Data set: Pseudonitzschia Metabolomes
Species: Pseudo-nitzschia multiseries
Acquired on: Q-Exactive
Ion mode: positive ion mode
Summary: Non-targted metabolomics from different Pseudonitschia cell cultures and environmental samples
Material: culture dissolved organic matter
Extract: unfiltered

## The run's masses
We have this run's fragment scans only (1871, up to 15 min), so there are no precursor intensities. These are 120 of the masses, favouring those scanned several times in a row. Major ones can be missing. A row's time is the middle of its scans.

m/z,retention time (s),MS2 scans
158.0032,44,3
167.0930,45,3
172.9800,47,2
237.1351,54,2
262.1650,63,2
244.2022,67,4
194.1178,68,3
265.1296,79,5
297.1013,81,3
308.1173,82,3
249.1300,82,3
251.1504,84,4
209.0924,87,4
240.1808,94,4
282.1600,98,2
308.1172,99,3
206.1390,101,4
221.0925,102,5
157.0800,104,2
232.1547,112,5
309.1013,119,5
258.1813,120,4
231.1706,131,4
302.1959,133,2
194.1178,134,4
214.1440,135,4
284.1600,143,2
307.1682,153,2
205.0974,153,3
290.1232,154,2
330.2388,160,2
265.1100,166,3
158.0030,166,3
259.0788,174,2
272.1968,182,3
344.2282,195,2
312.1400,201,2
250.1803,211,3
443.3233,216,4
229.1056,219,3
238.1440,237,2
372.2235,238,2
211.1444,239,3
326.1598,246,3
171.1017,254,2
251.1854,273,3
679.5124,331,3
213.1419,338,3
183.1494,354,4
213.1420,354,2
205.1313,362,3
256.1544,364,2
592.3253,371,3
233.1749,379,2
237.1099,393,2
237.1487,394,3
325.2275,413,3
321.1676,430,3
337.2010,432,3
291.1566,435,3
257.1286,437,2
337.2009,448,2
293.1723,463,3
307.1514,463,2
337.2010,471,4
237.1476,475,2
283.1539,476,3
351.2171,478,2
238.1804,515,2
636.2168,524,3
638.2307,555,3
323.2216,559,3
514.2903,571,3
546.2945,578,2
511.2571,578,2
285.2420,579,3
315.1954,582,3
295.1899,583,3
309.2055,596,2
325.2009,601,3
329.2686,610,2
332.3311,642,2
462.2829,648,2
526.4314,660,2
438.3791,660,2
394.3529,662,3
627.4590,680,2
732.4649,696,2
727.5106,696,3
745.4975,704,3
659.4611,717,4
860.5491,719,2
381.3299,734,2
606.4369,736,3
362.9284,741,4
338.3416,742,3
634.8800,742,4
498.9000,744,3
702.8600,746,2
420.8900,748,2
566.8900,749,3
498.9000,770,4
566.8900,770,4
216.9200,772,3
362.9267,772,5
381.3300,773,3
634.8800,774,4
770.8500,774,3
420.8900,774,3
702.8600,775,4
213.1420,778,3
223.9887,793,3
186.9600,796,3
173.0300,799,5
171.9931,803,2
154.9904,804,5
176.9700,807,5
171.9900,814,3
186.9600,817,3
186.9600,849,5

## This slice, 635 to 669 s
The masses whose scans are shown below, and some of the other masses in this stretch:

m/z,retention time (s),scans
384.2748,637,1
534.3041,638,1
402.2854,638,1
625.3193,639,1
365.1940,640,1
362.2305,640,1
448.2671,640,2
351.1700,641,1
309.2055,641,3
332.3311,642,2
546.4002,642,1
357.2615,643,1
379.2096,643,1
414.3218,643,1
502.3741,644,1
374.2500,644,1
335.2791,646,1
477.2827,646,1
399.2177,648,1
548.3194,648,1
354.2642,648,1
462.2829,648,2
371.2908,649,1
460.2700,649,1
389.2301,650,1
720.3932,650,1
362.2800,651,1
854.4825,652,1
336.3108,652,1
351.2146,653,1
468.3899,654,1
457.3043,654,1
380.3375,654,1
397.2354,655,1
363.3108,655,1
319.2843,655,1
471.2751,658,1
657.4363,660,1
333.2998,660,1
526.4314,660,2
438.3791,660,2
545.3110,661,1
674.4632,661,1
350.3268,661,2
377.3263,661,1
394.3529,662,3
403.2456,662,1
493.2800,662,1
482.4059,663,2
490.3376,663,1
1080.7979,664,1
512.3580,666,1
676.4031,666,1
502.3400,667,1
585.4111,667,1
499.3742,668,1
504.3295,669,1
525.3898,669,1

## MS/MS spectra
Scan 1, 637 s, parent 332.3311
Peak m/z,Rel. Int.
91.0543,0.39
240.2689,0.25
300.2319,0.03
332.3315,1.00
[M]+ of C23H42N: Benzyl-dimethyl-tetradecylammonium, CCCCCCCCCCCCCC[N+](C)(C)Cc1ccccc1, or an isomer much like it. Class: Benzene and substituted derivatives.
Peak assignments:
  332.3315 C23H42N+ (precursor)
  240.2689 C16H34N+ loss of C7H8
  91.0543 C7H7+

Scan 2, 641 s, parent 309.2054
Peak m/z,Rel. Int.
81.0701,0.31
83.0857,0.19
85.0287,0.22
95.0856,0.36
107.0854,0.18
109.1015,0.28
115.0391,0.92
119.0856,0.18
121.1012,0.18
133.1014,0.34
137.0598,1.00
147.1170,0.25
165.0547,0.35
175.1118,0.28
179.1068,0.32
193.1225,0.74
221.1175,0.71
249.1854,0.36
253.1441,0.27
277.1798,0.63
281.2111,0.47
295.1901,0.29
Ion formula C18H29O4+; adduct and structure open.
Peak assignments:
  295.1901 C17H27O4+ loss of CH2
  281.2111 C17H29O3+ loss of CO
  277.1798 C17H25O3+ loss of CH4O
  253.1441 C14H21O4+ loss of C4H8
  249.1854 C16H25O2+ loss of C2H4O2
  221.1175 C13H17O3+ loss of C5H12O
  193.1225 C12H17O2+ loss of C6H12O2
  179.1068 C11H15O2+ loss of C7H14O2
  175.1118 C12H15O+ loss of C6H14O3
  165.0547 C9H9O3+ loss of C9H20O
  147.1170 C11H15+ loss of C7H14O4
  137.0598 C8H9O2+ loss of C10H20O2
  133.1014 C10H13+ loss of C8H16O4
  121.1012 C9H13+ loss of C9H16O4
  119.0856 C9H11+ loss of C9H18O4
  115.0391 C5H7O3+ loss of C13H22O
  109.1015 C8H13+
  107.0854 C8H11+
  95.0856 C7H11+
  85.0287 C4H5O2+
  83.0857 C6H11+
  81.0701 C6H9+

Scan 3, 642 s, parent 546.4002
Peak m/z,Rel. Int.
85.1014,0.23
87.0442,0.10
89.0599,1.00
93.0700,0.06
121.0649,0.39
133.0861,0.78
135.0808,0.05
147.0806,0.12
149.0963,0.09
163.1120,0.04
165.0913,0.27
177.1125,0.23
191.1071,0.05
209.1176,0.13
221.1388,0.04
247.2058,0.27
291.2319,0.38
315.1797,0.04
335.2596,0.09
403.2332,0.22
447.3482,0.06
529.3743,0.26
Tentatively CCCCCCCCCc1ccc(OCCOCCOCCOCCOCCOCCOCCO)cc1 or a related isomer (C29H52O8, [M+NH4]+). Class: Benzene and substituted derivatives.
Peak assignments:
  529.3743 C29H53O8+ loss of NH3
  447.3482 C28H47O4+
  403.2332 C20H35O8+ loss of C9H21N
  315.1797 C16H27O6+
  291.2319 C19H31O2+
  247.2058 C17H27O+
  209.1176 C12H17O3+
  191.1071 C12H15O2+
  165.0913 C10H13O2+
  163.1120 C11H15O+
  149.0963 C10H13O+
  147.0806 C10H11O+
  135.0808 C9H11O+
  121.0649 C8H9O+
  93.0700 C7H9+
  87.0442 C4H7O2+
  85.1014 C6H13+
Structure candidates for C29H52O8 [M+NH4]+, most likely first:
  CCCCCCCCCc1ccc(OCCOCCOCCOCCOCCOCCOCCO)cc1 (22%)
  CCCCCCC(C)(C)c1ccc(OCCOCCOCCOCCOCCOCCOCCO)cc1 (18%)
  other (60%)

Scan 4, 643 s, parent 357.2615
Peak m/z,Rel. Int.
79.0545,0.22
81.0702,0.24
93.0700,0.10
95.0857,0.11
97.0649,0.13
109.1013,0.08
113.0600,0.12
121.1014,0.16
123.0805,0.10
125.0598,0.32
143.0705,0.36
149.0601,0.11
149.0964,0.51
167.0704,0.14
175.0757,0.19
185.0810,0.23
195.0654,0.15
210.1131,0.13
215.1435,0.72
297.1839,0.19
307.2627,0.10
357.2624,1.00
Likely formula C18H38O5 ([M+Na]+, ion C18H38NaO5+). Another ion of the same compound would help confirm this.
Peak assignments:
  357.2624 C18H38NaO5+ (precursor)
  149.0964 C10H13O+
  143.0705 C7H11O3+
  125.0598 C7H9O2+
  123.0805 C8H11O+
  121.1014 C9H13+
  113.0600 C6H9O2+
  109.1013 C8H13+
  97.0649 C6H9O+
  95.0857 C7H11+
  93.0700 C7H9+
  81.0702 C6H9+
  79.0545 C6H7+

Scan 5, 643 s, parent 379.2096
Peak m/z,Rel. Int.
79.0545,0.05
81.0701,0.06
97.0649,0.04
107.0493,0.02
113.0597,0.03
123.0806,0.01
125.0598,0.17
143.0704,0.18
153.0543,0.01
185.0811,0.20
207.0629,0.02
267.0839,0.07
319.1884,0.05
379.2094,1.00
Likely formula C19H32O6 ([M+Na]+, ion C19H32NaO6+).
Peak assignments:
  379.2094 C19H32NaO6+ (precursor)
  319.1884 C17H28NaO4+ loss of C2H4O2
  267.0839 C11H16NaO6+ loss of C8H16
  207.0629 C9H12NaO4+ loss of C10H20O2
  185.0811 C9H13O4+ loss of C10H19NaO2
  153.0543 C8H9O3+
  143.0704 C7H11O3+
  125.0598 C7H9O2+
  123.0806 C8H11O+
  113.0597 C6H9O2+
  107.0493 C7H7O+
  97.0649 C6H9O+
  81.0701 C6H9+
  79.0545 C6H7+

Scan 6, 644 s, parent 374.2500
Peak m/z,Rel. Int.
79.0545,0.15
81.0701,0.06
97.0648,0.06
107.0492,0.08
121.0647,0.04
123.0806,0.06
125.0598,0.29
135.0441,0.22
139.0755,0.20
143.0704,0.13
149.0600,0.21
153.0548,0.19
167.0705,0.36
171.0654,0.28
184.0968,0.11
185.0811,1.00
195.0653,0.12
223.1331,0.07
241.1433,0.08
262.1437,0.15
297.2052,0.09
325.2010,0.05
Small ions: 171.0654 C8H11O4+, 153.0548 C8H9O3+, 143.0704 C7H11O3+, 125.0598 C7H9O2+, 123.0806 C8H11O+, 107.0492 C7H7O+, 97.0648 C6H9O+, 81.0701 C6H9+, 79.0545 C6H7+.

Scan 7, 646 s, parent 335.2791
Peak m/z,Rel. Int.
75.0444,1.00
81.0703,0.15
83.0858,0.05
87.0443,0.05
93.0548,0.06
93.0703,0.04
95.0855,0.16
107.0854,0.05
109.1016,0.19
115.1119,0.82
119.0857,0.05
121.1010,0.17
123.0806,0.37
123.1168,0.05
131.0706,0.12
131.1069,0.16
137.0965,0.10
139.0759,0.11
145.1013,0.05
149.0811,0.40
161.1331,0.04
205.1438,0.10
Elutes with scan 4, and together they fit one molecule, C18H38O5, as [M+Na]+ there and [M+H]+ here. That would make the ion C18H39O5+.
Peak assignments:
  205.1438 C10H21O4+ loss of C8H18O
  161.1331 C12H17+
  149.0811 C6H13O4+ loss of C12H26O
  145.1013 C11H13+
  139.0759 C8H11O2+
  137.0965 C9H13O+
  131.1069 C7H15O2+
  131.0706 C6H11O3+
  123.1168 C9H15+
  123.0806 C8H11O+
  121.1010 C9H13+
  119.0857 C9H11+
  115.1119 C7H15O+
  109.1016 C8H13+
  107.0854 C8H11+
  95.0855 C7H11+
  93.0703 C7H9+
  93.0548 C3H9O3+
  87.0443 C4H7O2+
  83.0858 C6H11+
  81.0703 C6H9+
  75.0444 C3H7O2+

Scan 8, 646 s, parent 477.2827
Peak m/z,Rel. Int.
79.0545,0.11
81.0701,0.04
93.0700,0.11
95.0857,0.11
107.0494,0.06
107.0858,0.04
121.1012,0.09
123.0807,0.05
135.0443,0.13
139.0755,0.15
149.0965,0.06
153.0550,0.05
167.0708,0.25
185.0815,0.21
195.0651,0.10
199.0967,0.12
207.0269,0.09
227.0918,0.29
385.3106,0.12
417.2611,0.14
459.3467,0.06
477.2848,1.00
Tentative composition C25H42NaO7+.
Peak assignments:
  477.2848 C25H42NaO7+ (precursor)
  417.2611 C23H38NaO5+ loss of C2H4O2
  227.0918 C11H15O5+
  207.0269 C8H8NaO5+
  199.0967 C10H15O4+
  195.0651 C10H11O4+
  185.0815 C9H13O4+
  167.0708 C9H11O3+
  153.0550 C8H9O3+
  149.0965 C10H13O+
  139.0755 C8H11O2+
  135.0443 C8H7O2+
  123.0807 C8H11O+
  121.1012 C9H13+
  107.0858 C8H11+
  107.0494 C7H7O+
  95.0857 C7H11+
  93.0700 C7H9+
  81.0701 C6H9+
  79.0545 C6H7+

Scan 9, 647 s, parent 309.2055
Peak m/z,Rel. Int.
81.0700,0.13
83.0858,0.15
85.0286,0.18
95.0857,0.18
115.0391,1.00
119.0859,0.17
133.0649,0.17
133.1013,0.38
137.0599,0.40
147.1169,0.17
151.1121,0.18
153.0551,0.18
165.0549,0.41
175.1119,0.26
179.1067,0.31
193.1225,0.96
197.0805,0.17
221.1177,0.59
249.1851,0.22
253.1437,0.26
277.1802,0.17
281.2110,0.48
Ion formula C18H29O4+; adduct and structure open.
Peak assignments:
  281.2110 C17H29O3+ loss of CO
  277.1802 C17H25O3+ loss of CH4O
  253.1437 C14H21O4+ loss of C4H8
  249.1851 C16H25O2+ loss of C2H4O2
  221.1177 C13H17O3+ loss of C5H12O
  197.0805 C10H13O4+ loss of C8H16
  193.1225 C12H17O2+ loss of C6H12O2
  179.1067 C11H15O2+ loss of C7H14O2
  175.1119 C12H15O+ loss of C6H14O3
  165.0549 C9H9O3+ loss of C9H20O
  153.0551 C8H9O3+ loss of C10H20O
  151.1121 C10H15O+ loss of C8H14O3
  147.1169 C11H15+ loss of C7H14O4
  137.0599 C8H9O2+ loss of C10H20O2
  133.1013 C10H13+ loss of C8H16O4
  133.0649 C9H9O+ loss of C9H20O3
  119.0859 C9H11+ loss of C9H18O4
  115.0391 C5H7O3+ loss of C13H22O
  95.0857 C7H11+
  85.0286 C4H5O2+
  83.0858 C6H11+
  81.0700 C6H9+

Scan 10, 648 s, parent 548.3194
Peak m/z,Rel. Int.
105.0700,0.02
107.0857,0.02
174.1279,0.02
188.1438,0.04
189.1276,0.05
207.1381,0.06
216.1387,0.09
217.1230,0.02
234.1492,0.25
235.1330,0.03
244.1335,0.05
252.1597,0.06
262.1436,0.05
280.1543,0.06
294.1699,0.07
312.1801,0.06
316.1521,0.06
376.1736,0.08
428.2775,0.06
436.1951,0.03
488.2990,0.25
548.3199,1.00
Likely formula C28H47NO8 ([M+Na]+, ion C28H47NNaO8+). Class: Carboxylic acids and derivatives.
Peak assignments:
  548.3199 C28H47NNaO8+ (precursor)
  488.2990 C26H43NNaO6+ loss of C2H4O2
  436.1951 C20H31NNaO8+ loss of C8H16
  428.2775 C24H39NNaO4+ loss of C4H8O4
  376.1736 C18H27NNaO6+ loss of C10H20O2
  316.1521 C16H23NNaO4+
  312.1801 C16H26NO5+
  294.1699 C16H24NO4+
  280.1543 C15H22NO4+
  262.1436 C15H20NO3+
  252.1597 C14H22NO3+
  244.1335 C15H18NO2+
  235.1330 C14H19O3+
  234.1492 C14H20NO2+
  217.1230 C14H17O2+
  216.1387 C14H18NO+
  207.1381 C13H19O2+
  189.1276 C13H17O+
  188.1438 C13H18N+
  174.1279 C12H16N+
  107.0857 C8H11+
  105.0700 C8H9+

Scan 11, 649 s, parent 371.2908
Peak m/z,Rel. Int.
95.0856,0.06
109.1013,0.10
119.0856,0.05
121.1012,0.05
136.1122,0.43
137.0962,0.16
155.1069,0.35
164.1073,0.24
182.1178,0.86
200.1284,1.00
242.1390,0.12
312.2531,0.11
Ion formula C20H39N2O4+; adduct and structure open. Class: Fatty Acyls.
Peak assignments:
  312.2531 C18H34NO3+ loss of C2H5NO
  242.1390 C12H20NO4+ loss of C8H19N
  200.1284 C10H18NO3+ loss of C10H21NO
  182.1178 C10H16NO2+ loss of C10H23NO2
  164.1073 C10H14NO+
  155.1069 C9H15O2+
  137.0962 C9H13O+
  136.1122 C9H14N+
  121.1012 C9H13+
  119.0856 C9H11+
  109.1013 C8H13+
  95.0856 C7H11+

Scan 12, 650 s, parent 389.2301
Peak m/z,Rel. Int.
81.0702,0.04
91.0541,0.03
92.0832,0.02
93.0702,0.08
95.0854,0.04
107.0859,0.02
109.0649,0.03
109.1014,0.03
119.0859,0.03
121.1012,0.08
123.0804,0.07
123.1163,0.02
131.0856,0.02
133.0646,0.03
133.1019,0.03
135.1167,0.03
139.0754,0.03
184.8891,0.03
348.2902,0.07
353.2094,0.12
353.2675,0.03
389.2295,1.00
Tentative composition C21H34NaO5+.
Peak assignments:
  389.2295 C21H34NaO5+ (precursor)
  139.0754 C8H11O2+
  135.1167 C10H15+
  133.1019 C10H13+
  133.0646 C9H9O+
  131.0856 C10H11+
  123.1163 C9H15+
  123.0804 C8H11O+
  121.1012 C9H13+
  119.0859 C9H11+
  109.1014 C8H13+
  109.0649 C7H9O+
  107.0859 C8H11+
  95.0854 C7H11+
  93.0702 C7H9+
  91.0541 C7H7+
  81.0702 C6H9+

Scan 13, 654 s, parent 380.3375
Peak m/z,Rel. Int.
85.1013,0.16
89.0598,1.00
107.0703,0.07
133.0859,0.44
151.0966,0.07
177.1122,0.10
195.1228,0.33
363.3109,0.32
Likely 3,6,9,12-Tetraoxatetracosan-1-ol, CCCCCCCCCCCCOCCOCCOCCOCCO or a close isomer (C20H42O5, [M+NH4]+). Class: Organooxygen compounds.
Peak assignments:
  363.3109 C20H43O5+ loss of NH3
  195.1228 C8H19O5+ loss of C12H27N
  151.0966 C6H15O4+
  107.0703 C4H11O3+
  85.1013 C6H13+

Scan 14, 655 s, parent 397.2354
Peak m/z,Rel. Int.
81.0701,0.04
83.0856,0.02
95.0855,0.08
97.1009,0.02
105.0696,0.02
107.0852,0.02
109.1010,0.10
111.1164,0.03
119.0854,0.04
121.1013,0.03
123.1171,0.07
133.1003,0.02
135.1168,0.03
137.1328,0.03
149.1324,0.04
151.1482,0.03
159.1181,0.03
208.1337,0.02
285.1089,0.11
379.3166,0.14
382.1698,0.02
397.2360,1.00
Small ions: 151.1482 C11H19+, 149.1324 C11H17+, 137.1328 C10H17+, 135.1168 C10H15+, 123.1171 C9H15+, 121.1013 C9H13+, 119.0854 C9H11+, 111.1164 C8H15+, 109.1010 C8H13+, 107.0852 C8H11+, 105.0696 C8H9+, 97.1009 C7H13+, 95.0855 C7H11+, 83.0856 C6H11+, 81.0701 C6H9+.

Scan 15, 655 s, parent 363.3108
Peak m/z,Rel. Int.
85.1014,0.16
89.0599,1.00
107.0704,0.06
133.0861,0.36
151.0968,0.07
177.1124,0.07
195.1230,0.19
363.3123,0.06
Comes out with scan 13, and together they fit one molecule, C20H42O5, as [M+NH4]+ there and [M+H]+ here. That would make the ion C20H43O5+.
Peak assignments:
  363.3123 C20H43O5+ (precursor)
  195.1230 C8H19O5+ loss of C12H24
  151.0968 C6H15O4+
  107.0704 C4H11O3+
  85.1014 C6H13+

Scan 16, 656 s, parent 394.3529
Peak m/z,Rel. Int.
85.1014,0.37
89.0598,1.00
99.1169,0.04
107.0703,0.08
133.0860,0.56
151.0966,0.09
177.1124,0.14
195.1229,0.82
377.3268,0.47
Likely formula C21H44O5 ([M+NH4]+, ion C21H48NO5+). Class: Organooxygen compounds.
Peak assignments:
  377.3268 C21H45O5+ loss of NH3
  195.1229 C8H19O5+ loss of C13H29N
  151.0966 C6H15O4+
  107.0703 C4H11O3+
  99.1169 C7H15+
  85.1014 C6H13+
Structure candidates for C21H44O5 [M+NH4]+, most likely first:
  2-[2-[2-(2-tridecoxyethoxy)ethoxy]ethoxy]ethanol, CCCCCCCCCCCCCOCCOCCOCCOCCO (13%)
  2-[2-[2-(2-tridecan-7-yloxyethoxy)ethoxy]ethoxy]ethanol, CCCCCCC(CCCCCC)OCCOCCOCCOCCO (6%)
  CCCCCCCCCCCC(C)OCCOCCOCCOCCO (in silico) (4%)
  other (77%)

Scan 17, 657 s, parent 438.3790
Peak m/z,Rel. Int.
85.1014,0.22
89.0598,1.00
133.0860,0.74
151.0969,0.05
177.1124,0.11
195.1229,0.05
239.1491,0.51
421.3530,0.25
Likely formula C23H48O6 ([M+NH4]+, ion C23H52NO6+). Class: Organooxygen compounds.
Peak assignments:
  421.3530 C23H49O6+ loss of NH3
  239.1491 C10H23O6+ loss of C13H29N
  195.1229 C8H19O5+
  151.0969 C6H15O4+
  85.1014 C6H13+

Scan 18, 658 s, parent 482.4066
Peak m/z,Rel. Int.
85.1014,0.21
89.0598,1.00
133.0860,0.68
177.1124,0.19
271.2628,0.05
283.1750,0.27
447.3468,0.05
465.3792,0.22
Likely formula C25H52O7 ([M+NH4]+, ion C25H56NO7+). Class: Organooxygen compounds.
Peak assignments:
  465.3792 C25H53O7+ loss of NH3
  283.1750 C12H27O7+ loss of C13H29N
  85.1014 C6H13+

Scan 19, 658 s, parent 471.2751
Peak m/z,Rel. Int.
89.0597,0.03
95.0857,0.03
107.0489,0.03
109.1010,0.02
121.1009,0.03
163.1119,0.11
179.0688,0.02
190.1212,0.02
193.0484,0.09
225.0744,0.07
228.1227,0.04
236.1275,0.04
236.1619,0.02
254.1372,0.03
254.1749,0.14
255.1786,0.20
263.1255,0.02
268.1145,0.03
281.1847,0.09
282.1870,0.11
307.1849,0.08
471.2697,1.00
Small ions: 163.1119 C11H15O+, 121.1009 C9H13+, 109.1010 C8H13+, 107.0489 C7H7O+, 95.0857 C7H11+, 89.0597 C4H9O2+.

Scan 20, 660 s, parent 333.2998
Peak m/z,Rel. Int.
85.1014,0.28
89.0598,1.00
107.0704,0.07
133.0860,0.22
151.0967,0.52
Tentatively 2-[2-(2-tridecoxyethoxy)ethoxy]ethanol, CCCCCCCCCCCCCOCCOCCOCCO or a related isomer (C19H40O4, [M+H]+). Class: Organooxygen compounds.
Peak assignments:
  151.0967 C6H15O4+ loss of C13H26
  107.0704 C4H11O3+
  85.1014 C6H13+

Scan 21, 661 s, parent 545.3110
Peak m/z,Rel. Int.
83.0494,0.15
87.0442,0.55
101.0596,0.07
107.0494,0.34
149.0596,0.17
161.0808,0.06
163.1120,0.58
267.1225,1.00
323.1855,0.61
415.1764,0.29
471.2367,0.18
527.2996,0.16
Ion formula C31H45O8+; adduct and structure open. Class: Benzene and substituted derivatives.
Peak assignments:
  527.2996 C31H43O7+ loss of H2O
  471.2367 C27H35O7+ loss of C4H10O
  415.1764 C23H27O7+ loss of C8H18O
  323.1855 C18H27O5+
  267.1225 C14H19O5+
  163.1120 C11H15O+
  161.0808 C7H13O4+
  149.0596 C9H9O2+
  107.0494 C7H7O+
  101.0596 C5H9O2+
  87.0442 C4H7O2+
  83.0494 C5H7O+

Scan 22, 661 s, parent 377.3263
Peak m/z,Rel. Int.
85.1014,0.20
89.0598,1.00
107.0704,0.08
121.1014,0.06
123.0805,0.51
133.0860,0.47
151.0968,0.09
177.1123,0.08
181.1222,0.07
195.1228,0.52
Elutes with scan 16, and together they fit one molecule, C21H44O5, as [M+NH4]+ there and [M+H]+ here. Tentatively 2-[2-[2-(2-tridecoxyethoxy)ethoxy]ethoxy]ethanol, CCCCCCCCCCCCCOCCOCCOCCOCCO or a related isomer (C21H44O5, [M+H]+). Class: Organooxygen compounds.
Peak assignments:
  195.1228 C8H19O5+ loss of C13H26
  181.1222 C11H17O2+
  151.0968 C6H15O4+
  123.0805 C8H11O+
  121.1014 C9H13+
  107.0704 C4H11O3+
  85.1014 C6H13+

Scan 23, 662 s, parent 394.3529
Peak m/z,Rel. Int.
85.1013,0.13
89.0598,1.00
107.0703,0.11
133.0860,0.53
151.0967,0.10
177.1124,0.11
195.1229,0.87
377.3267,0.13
Comes out with scan 22, and the two masses fit one molecule, C21H44O5, as [M+H]+ there and [M+NH4]+ here. So this ion is probably C21H48NO5+.
Peak assignments:
  377.3267 C21H45O5+ loss of NH3
  195.1229 C8H19O5+ loss of C13H29N
  151.0967 C6H15O4+
  107.0703 C4H11O3+
  85.1013 C6H13+
Structure candidates for C21H44O5 [M+NH4]+, most likely first:
  2-[2-[2-(2-tridecoxyethoxy)ethoxy]ethoxy]ethanol, CCCCCCCCCCCCCOCCOCCOCCOCCO (13%)
  2-[2-[2-(2-tridecan-7-yloxyethoxy)ethoxy]ethoxy]ethanol, CCCCCCC(CCCCCC)OCCOCCOCCOCCO (6%)
  CCCCCCCCCCCC(C)OCCOCCOCCOCCO (in silico) (4%)
  other (77%)

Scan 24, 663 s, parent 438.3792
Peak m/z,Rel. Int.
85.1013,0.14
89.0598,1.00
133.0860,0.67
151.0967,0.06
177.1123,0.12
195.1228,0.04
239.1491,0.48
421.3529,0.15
Likely formula C23H48O6 ([M+NH4]+, ion C23H52NO6+). Class: Organooxygen compounds.
Peak assignments:
  421.3529 C23H49O6+ loss of NH3
  239.1491 C10H23O6+ loss of C13H29N
  195.1228 C8H19O5+
  151.0967 C6H15O4+
  85.1013 C6H13+

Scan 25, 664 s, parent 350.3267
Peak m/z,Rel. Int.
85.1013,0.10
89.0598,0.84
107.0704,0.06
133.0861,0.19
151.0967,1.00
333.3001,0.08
Elutes with scan 20, and the two masses fit one molecule, C19H40O4, as [M+H]+ there and [M+NH4]+ here. The ion is then C19H44NO4+.
Peak assignments:
  333.3001 C19H41O4+ loss of NH3
  151.0967 C6H15O4+ loss of C13H29N
  107.0704 C4H11O3+
  85.1013 C6H13+
Structure candidates for C19H40O4 [M+NH4]+, most likely first:
  2-[2-(2-tridecoxyethoxy)ethoxy]ethanol, CCCCCCCCCCCCCOCCOCCOCCO (50%)
  2-[2-(2-tridecan-2-yloxyethoxy)ethoxy]ethanol, CCCCCCCCCCCC(C)OCCOCCOCCO (9%)
  other (41%)

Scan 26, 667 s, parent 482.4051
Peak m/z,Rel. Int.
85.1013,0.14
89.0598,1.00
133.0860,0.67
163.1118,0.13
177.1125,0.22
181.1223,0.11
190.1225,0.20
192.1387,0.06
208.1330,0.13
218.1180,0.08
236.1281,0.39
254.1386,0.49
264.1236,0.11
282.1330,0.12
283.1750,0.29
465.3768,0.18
Likely formula C25H52O7 ([M+NH4]+, ion C25H56NO7+). Class: Organooxygen compounds. This scan alone may not settle the call.
Peak assignments:
  283.1750 C12H27O7+ loss of C13H29N
  208.1330 C12H18NO2+
  192.1387 C12H18NO+
  190.1225 C12H16NO+
  181.1223 C11H17O2+
  163.1118 C11H15O+
  85.1013 C6H13+
Structure candidates for C25H52O7 [M+NH4]+, most likely first:
  CCCCCCCCCCCCCOCCOCCOCCOCCOCCOCCO (22%)
  CCCCCCCCCCCC(C)OCCOCCOCCOCCOCCOCCO (in silico) (6%)
  other (72%)

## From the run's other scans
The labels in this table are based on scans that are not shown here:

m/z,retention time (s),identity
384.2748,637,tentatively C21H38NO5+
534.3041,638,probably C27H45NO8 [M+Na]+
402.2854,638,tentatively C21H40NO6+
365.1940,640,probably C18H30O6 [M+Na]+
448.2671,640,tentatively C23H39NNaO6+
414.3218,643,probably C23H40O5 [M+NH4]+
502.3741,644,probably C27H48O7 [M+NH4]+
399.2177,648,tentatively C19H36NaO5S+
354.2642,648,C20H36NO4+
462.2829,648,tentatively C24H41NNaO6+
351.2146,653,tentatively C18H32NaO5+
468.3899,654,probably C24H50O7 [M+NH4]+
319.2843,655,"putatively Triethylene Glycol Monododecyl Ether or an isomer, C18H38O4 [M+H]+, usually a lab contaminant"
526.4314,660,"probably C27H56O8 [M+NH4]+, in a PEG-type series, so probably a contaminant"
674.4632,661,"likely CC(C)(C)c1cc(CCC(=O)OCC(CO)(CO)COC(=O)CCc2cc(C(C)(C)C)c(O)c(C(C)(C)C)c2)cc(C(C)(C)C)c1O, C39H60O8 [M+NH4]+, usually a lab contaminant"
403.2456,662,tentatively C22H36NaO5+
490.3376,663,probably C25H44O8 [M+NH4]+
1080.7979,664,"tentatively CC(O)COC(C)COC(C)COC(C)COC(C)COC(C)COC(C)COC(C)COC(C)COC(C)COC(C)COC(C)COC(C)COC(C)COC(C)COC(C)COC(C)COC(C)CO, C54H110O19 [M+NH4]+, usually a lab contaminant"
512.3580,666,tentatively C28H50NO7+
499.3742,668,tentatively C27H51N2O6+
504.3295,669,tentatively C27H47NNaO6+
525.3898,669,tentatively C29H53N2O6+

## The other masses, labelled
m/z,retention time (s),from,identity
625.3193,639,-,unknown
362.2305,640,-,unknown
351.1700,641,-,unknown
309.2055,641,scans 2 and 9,C18H29O4+
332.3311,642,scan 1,"Benzyl-dimethyl-tetradecylammonium or an isomer, C23H42N [M]+, usually a lab contaminant"
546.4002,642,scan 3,"tentatively CCCCCCCCCc1ccc(OCCOCCOCCOCCOCCOCCOCCO)cc1 or an isomer, C29H52O8 [M+NH4]+, usually a lab contaminant"
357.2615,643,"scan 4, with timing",probably [M+Na]+ of the molecule that gives 335.2791 (C18H38O5)
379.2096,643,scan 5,probably C19H32O6 [M+Na]+
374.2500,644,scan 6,unknown
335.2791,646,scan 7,probably C18H38O5 [M+H]+
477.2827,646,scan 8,tentatively C25H42NaO7+
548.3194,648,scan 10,probably C28H47NO8 [M+Na]+
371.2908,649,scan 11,C20H39N2O4+
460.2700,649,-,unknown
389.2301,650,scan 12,tentatively C21H34NaO5+
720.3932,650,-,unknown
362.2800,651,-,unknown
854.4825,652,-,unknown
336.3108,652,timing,"probably [M+NH4]+ of the molecule that gives 319.2843 (putatively Triethylene Glycol Monododecyl Ether or an isomer), usually a lab contaminant"
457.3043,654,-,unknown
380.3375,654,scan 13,"likely 3,6,9,12-Tetraoxatetracosan-1-ol or an isomer, C20H42O5 [M+NH4]+, usually a lab contaminant"
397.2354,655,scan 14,unknown
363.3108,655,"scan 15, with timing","probably [M+H]+ of the molecule that gives 380.3375 (likely 3,6,9,12-Tetraoxatetracosan-1-ol or an isomer), usually a lab contaminant"
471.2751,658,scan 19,unknown
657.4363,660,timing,"probably [M+H]+ of the molecule that gives 674.4632 (C39H60O8), usually a lab contaminant"
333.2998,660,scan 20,"tentatively 2-[2-(2-tridecoxyethoxy)ethoxy]ethanol or an isomer, C19H40O4 [M+H]+, usually a lab contaminant"
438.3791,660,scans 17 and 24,"probably C23H48O6 [M+NH4]+, in a PEG-type series, so probably a contaminant"
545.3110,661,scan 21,C31H45O8+
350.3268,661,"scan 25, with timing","probably [M+NH4]+ of the molecule that gives 333.2998 (tentatively 2-[2-(2-tridecoxyethoxy)ethoxy]ethanol or an isomer), usually a lab contaminant"
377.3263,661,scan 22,"tentatively 2-[2-[2-(2-tridecoxyethoxy)ethoxy]ethoxy]ethanol or an isomer, C21H44O5 [M+H]+, usually a lab contaminant"
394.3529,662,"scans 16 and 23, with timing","probably [M+NH4]+ of the molecule that gives 377.3263 (C21H44O5), usually a lab contaminant"
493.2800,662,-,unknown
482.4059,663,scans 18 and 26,"probably C25H52O7 [M+NH4]+, in a PEG-type series, so probably a contaminant"
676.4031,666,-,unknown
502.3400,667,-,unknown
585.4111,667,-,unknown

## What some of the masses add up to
- At 646 s, 2 masses probably come from one molecule, C18H38O5: 335.2791 [M+H]+ and 357.2615 [M+Na]+.
- At 654 s, 2 masses probably come from one molecule, likely 3,6,9,12-Tetraoxatetracosan-1-ol or an isomer (C20H42O5), usually a lab contaminant: 380.3375 [M+NH4]+ and 363.3108 [M+H]+.
- At 655 s, 2 masses probably come from one molecule, putatively Triethylene Glycol Monododecyl Ether or an isomer (C18H38O4), usually a lab contaminant: 319.2843 [M+H]+ and 336.3108 [M+NH4]+.
- At 660 s, 2 masses probably come from one molecule, tentatively 2-[2-(2-tridecoxyethoxy)ethoxy]ethanol or an isomer (C19H40O4), usually a lab contaminant: 333.2998 [M+H]+ and 350.3268 [M+NH4]+.
- At 661 s, 2 masses probably come from one molecule, likely CC(C)(C)c1cc(CCC(=O)OCC(CO)(CO)COC(=O)CCc2cc(C(C)(C)C)c(O)c(C(C)(C)C)c2)cc(C(C)(C)C)c1O (C39H60O8), usually a lab contaminant: 674.4632 [M+NH4]+ and 657.4363 [M+H]+.
- At 661 s, 2 masses probably come from one molecule, tentatively 2-[2-[2-(2-tridecoxyethoxy)ethoxy]ethoxy]ethanol or an isomer (C21H44O5), usually a lab contaminant: 377.3263 [M+H]+ and 394.3529 [M+NH4]+.